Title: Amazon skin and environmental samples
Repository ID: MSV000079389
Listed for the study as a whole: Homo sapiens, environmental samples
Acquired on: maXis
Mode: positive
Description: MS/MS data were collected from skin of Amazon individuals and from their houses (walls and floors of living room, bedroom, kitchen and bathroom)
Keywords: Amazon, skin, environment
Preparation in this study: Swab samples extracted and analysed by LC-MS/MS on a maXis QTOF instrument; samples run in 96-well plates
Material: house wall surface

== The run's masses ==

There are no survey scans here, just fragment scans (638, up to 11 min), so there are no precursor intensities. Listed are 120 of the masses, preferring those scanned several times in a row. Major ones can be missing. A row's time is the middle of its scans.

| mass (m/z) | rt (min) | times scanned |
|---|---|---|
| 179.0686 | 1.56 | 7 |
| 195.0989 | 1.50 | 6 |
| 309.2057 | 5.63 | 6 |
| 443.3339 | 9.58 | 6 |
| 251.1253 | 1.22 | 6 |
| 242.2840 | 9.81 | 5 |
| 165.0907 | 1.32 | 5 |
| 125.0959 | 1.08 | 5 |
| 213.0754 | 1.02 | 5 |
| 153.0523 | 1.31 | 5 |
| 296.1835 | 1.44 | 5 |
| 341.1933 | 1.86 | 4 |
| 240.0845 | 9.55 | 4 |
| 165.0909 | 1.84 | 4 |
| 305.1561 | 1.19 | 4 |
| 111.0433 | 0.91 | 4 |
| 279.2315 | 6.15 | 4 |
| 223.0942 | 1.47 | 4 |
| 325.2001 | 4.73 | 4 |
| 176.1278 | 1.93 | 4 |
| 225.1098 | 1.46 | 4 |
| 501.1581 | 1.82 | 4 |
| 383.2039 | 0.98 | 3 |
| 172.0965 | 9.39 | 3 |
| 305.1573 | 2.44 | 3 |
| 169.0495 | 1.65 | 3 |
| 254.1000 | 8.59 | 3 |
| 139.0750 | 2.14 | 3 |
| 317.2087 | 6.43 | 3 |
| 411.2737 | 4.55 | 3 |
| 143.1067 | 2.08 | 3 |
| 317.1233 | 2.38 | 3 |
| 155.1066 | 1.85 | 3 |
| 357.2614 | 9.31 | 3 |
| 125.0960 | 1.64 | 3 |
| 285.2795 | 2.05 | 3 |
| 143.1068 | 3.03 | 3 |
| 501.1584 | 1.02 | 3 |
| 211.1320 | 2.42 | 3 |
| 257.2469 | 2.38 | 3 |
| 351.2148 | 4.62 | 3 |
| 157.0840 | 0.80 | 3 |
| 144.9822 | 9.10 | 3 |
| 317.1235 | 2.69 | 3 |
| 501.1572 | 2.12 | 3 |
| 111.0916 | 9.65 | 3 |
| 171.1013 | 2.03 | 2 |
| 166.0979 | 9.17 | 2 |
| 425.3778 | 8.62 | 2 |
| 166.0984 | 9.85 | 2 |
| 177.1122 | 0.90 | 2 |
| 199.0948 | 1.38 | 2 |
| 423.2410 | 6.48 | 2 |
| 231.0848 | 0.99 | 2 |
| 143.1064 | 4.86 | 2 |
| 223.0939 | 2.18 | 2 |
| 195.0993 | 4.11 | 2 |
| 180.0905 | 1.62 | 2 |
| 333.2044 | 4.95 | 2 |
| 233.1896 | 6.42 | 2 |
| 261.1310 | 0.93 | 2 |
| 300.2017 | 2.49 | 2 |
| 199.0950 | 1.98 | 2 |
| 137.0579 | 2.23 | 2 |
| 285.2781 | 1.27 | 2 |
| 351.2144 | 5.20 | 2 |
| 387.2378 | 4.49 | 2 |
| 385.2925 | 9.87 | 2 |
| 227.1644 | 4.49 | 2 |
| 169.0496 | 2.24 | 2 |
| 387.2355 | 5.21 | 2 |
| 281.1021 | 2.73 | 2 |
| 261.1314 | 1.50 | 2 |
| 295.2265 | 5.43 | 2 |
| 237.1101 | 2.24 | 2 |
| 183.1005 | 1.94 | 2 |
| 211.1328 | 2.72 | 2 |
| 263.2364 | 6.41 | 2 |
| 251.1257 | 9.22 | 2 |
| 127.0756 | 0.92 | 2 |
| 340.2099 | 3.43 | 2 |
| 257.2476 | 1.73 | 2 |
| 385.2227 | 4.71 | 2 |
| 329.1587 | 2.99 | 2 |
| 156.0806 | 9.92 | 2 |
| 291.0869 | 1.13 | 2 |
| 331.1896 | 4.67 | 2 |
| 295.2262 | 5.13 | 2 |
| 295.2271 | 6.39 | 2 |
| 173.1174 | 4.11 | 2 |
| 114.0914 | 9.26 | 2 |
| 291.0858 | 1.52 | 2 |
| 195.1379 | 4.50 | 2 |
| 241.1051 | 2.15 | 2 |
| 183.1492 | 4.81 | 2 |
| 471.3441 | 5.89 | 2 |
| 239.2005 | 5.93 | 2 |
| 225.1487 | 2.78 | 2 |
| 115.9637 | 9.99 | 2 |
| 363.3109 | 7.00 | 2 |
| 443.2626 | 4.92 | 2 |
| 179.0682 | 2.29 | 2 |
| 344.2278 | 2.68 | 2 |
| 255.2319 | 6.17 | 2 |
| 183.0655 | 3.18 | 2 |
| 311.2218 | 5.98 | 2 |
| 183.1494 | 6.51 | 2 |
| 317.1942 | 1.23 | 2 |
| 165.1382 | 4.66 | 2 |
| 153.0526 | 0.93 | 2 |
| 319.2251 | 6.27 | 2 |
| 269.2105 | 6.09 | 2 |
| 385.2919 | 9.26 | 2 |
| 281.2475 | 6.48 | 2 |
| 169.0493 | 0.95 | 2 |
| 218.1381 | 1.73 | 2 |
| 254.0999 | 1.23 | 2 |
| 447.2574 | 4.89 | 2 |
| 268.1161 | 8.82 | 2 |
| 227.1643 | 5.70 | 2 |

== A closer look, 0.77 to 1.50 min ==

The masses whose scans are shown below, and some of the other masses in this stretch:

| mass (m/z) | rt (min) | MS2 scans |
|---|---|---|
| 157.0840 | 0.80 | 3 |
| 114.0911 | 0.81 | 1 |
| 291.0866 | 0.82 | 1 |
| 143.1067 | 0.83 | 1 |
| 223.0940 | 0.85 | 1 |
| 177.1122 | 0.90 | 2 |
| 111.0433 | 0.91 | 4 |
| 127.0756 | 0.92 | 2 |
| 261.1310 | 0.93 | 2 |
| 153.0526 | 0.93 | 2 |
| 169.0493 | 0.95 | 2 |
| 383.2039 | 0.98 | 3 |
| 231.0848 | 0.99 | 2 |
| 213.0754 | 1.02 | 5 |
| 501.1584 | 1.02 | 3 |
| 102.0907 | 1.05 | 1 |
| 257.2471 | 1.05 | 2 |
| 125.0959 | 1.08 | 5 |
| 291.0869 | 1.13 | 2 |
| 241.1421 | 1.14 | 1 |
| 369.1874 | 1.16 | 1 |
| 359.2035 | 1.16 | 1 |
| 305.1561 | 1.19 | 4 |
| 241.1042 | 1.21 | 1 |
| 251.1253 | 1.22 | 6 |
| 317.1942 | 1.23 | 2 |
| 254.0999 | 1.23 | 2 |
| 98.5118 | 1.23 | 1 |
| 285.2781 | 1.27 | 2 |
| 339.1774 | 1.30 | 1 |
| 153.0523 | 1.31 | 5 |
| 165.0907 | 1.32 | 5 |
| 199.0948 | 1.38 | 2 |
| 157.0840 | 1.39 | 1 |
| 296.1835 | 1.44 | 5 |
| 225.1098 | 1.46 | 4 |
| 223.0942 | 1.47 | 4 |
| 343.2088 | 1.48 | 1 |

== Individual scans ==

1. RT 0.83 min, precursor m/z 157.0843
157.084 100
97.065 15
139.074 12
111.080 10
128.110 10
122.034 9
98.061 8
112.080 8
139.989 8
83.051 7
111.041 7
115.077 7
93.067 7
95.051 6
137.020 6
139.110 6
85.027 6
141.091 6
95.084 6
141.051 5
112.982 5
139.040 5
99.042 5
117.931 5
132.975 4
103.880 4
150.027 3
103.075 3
Ion formula probably C6H14NaO3+. Another ion of the same compound would help confirm this.

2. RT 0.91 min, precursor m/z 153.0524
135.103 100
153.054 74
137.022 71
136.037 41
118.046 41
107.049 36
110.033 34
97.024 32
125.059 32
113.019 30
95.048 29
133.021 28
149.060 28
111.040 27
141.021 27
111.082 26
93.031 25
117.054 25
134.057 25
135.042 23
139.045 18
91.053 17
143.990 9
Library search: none. Formula: undetermined. Mass differences fit H2O to 135.042, C2H4O2 to 93.031. Low-mass fragments fit 117.054 C5H9O3+.

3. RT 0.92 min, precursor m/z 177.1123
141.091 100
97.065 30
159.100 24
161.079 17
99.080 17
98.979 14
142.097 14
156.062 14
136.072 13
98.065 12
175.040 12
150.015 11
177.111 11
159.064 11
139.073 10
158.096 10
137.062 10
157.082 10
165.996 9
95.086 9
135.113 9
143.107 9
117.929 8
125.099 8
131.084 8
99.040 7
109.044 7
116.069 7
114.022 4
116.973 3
C8H17O4+; most likely C8H16O4 as [M+H]+. No structure assigned.

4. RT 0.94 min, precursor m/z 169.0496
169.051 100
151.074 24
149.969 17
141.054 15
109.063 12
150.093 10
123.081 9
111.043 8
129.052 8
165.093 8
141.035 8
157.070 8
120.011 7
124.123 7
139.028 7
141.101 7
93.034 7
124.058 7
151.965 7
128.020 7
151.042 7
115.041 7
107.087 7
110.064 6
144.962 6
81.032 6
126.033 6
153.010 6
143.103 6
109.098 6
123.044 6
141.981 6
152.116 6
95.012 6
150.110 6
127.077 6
Ion formula probably C8H9O4+.

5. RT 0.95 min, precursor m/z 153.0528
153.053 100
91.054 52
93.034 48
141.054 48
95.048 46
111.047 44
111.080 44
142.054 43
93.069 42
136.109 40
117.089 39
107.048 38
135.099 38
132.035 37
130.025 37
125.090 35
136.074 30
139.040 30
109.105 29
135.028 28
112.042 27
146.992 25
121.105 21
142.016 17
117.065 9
Ion formula probably C6H10NaO3+. A better scan would help confirm this. Some main peaks are unassigned, so the spectrum may be mixed.

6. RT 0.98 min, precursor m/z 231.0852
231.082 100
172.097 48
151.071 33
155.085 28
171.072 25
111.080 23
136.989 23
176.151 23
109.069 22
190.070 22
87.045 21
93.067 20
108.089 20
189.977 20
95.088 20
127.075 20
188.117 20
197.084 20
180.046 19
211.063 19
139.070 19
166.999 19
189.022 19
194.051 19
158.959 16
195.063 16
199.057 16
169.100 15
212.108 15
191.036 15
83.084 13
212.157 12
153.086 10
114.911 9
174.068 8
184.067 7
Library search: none. Formula: undetermined. Mass differences fit 2 H2O to 195.063. Low-mass fragments fit 155.085 C12H11+, 87.045 C4H7O2+.

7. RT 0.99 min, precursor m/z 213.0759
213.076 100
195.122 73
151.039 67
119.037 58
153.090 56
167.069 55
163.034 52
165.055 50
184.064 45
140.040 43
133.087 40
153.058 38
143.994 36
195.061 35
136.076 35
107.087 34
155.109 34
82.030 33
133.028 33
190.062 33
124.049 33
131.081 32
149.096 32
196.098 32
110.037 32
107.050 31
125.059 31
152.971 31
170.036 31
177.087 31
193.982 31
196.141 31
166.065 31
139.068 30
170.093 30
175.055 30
Ion formula probably C10H13O5+. Some main peaks are unassigned, so the spectrum may be mixed.

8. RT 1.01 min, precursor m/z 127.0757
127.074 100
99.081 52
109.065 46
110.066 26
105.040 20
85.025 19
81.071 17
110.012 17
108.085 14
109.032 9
C7H11O2+; most likely C7H10O2 as [M+H]+. No structure assigned.

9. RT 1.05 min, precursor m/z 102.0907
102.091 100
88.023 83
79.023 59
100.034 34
Ion formula probably C5H12NO+. Some main peaks are unassigned, so the spectrum may be mixed.

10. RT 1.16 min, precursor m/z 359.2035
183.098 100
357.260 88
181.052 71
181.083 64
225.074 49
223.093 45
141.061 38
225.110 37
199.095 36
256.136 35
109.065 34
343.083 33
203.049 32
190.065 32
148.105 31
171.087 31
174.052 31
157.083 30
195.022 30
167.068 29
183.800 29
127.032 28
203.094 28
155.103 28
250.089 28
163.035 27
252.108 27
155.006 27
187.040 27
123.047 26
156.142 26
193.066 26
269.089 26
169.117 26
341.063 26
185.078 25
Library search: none. Formula: undetermined. Low-mass fragments fit 171.087 C6H11N4O2+, 109.065 C7H9O+.

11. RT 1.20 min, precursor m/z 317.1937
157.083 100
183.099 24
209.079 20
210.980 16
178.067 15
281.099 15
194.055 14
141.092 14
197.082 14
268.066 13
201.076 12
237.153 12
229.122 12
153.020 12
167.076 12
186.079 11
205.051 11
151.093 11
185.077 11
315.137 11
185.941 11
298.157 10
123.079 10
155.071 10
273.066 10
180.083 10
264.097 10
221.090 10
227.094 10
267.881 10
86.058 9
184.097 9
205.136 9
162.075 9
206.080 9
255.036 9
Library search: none. Formula: undetermined.

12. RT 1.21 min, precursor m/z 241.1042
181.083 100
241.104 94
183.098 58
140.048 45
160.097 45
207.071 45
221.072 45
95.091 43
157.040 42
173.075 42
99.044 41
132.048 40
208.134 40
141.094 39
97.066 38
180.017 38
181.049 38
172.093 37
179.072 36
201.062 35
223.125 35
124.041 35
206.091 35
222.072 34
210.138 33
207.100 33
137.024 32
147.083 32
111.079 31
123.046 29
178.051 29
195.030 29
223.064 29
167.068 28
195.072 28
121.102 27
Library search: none. Formula: undetermined. Mass differences fit C2H4O2 to 181.083. Low-mass fragments fit 97.066 C6H9O+.

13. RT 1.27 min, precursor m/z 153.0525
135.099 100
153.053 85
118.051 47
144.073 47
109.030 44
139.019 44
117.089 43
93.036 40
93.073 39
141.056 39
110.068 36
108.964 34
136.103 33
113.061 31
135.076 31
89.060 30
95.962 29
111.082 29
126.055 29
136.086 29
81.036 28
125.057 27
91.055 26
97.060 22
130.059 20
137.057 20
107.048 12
Ion formula probably C6H10NaO3+. A better scan would help confirm this. Some main peaks are unassigned, so the spectrum may be mixed.

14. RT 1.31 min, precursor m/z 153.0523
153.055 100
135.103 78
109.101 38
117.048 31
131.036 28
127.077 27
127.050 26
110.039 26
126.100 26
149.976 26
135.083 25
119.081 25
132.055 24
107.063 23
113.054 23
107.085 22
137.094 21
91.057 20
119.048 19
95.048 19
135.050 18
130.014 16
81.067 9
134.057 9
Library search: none. Formula: undetermined.

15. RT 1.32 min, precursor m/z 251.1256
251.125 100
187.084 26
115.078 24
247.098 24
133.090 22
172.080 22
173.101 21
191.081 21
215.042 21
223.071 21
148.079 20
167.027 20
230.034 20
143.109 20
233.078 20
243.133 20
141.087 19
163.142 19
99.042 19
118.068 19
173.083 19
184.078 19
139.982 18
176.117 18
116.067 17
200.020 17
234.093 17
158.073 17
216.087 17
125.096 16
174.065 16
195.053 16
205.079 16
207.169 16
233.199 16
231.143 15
Ion formula probably C12H20NaO4+. A better scan would help confirm this. Some main peaks are unassigned, so the spectrum may be mixed.

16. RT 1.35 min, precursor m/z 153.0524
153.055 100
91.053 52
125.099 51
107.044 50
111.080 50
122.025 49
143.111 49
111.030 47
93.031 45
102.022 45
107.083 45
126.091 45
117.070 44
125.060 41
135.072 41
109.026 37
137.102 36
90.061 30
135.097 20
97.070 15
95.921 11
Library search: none. Formula: undetermined. Mass differences fit C2H4O2 to 93.031.

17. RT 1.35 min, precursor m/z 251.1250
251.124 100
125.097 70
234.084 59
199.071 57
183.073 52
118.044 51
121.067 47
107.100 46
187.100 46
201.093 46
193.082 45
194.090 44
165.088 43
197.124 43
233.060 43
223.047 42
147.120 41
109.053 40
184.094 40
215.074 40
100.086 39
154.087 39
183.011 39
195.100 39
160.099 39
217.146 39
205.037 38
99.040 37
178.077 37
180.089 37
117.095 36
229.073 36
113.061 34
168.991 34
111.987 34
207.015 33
Ion formula probably C12H20NaO4+. A better scan would help confirm this. Some main peaks are unassigned, so the spectrum may be mixed.

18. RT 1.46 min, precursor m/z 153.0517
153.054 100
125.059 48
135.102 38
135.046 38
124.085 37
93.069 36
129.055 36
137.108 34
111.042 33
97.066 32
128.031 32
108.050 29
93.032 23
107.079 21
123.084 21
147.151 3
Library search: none. Formula: undetermined. Low-mass fragments fit 97.066 C6H9O+.

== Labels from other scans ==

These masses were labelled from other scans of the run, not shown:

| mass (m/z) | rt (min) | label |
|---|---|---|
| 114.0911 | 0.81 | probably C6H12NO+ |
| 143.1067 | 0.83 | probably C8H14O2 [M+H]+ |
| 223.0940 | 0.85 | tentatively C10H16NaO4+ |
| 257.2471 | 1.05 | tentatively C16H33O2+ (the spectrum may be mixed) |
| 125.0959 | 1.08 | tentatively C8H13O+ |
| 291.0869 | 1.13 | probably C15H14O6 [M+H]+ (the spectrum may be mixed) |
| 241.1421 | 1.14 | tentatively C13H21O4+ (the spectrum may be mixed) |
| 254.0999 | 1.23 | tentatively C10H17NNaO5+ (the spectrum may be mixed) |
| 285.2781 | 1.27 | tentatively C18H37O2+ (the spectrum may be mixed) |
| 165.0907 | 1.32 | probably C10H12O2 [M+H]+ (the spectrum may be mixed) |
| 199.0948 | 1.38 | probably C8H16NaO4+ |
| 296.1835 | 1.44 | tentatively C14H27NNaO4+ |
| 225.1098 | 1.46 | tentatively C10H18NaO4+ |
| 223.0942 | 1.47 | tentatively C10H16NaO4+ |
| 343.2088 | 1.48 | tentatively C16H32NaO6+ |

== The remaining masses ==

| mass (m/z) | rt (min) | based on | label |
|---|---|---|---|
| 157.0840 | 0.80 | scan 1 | tentatively C6H14NaO3+ |
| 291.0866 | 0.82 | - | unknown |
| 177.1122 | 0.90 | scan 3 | probably C8H16O4 [M+H]+ |
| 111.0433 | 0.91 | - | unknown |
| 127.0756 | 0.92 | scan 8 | probably C7H10O2 [M+H]+ |
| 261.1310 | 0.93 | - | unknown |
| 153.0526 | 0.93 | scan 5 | tentatively C6H10NaO3+ (the spectrum may be mixed) |
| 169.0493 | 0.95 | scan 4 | tentatively C8H9O4+ |
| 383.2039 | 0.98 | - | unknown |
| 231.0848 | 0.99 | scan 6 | unknown |
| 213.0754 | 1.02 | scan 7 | tentatively C10H13O5+ (the spectrum may be mixed) |
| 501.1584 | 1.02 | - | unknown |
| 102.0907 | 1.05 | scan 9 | tentatively C5H12NO+ (the spectrum may be mixed) |
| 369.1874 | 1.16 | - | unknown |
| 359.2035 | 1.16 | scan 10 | unknown |
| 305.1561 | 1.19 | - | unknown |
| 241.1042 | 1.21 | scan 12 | unknown |
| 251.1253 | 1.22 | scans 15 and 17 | tentatively C12H20NaO4+ (the spectrum may be mixed) |
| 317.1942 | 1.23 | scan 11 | unknown |
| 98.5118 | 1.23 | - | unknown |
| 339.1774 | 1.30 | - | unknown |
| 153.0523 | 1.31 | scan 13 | tentatively C6H10NaO3+ (the spectrum may be mixed) |
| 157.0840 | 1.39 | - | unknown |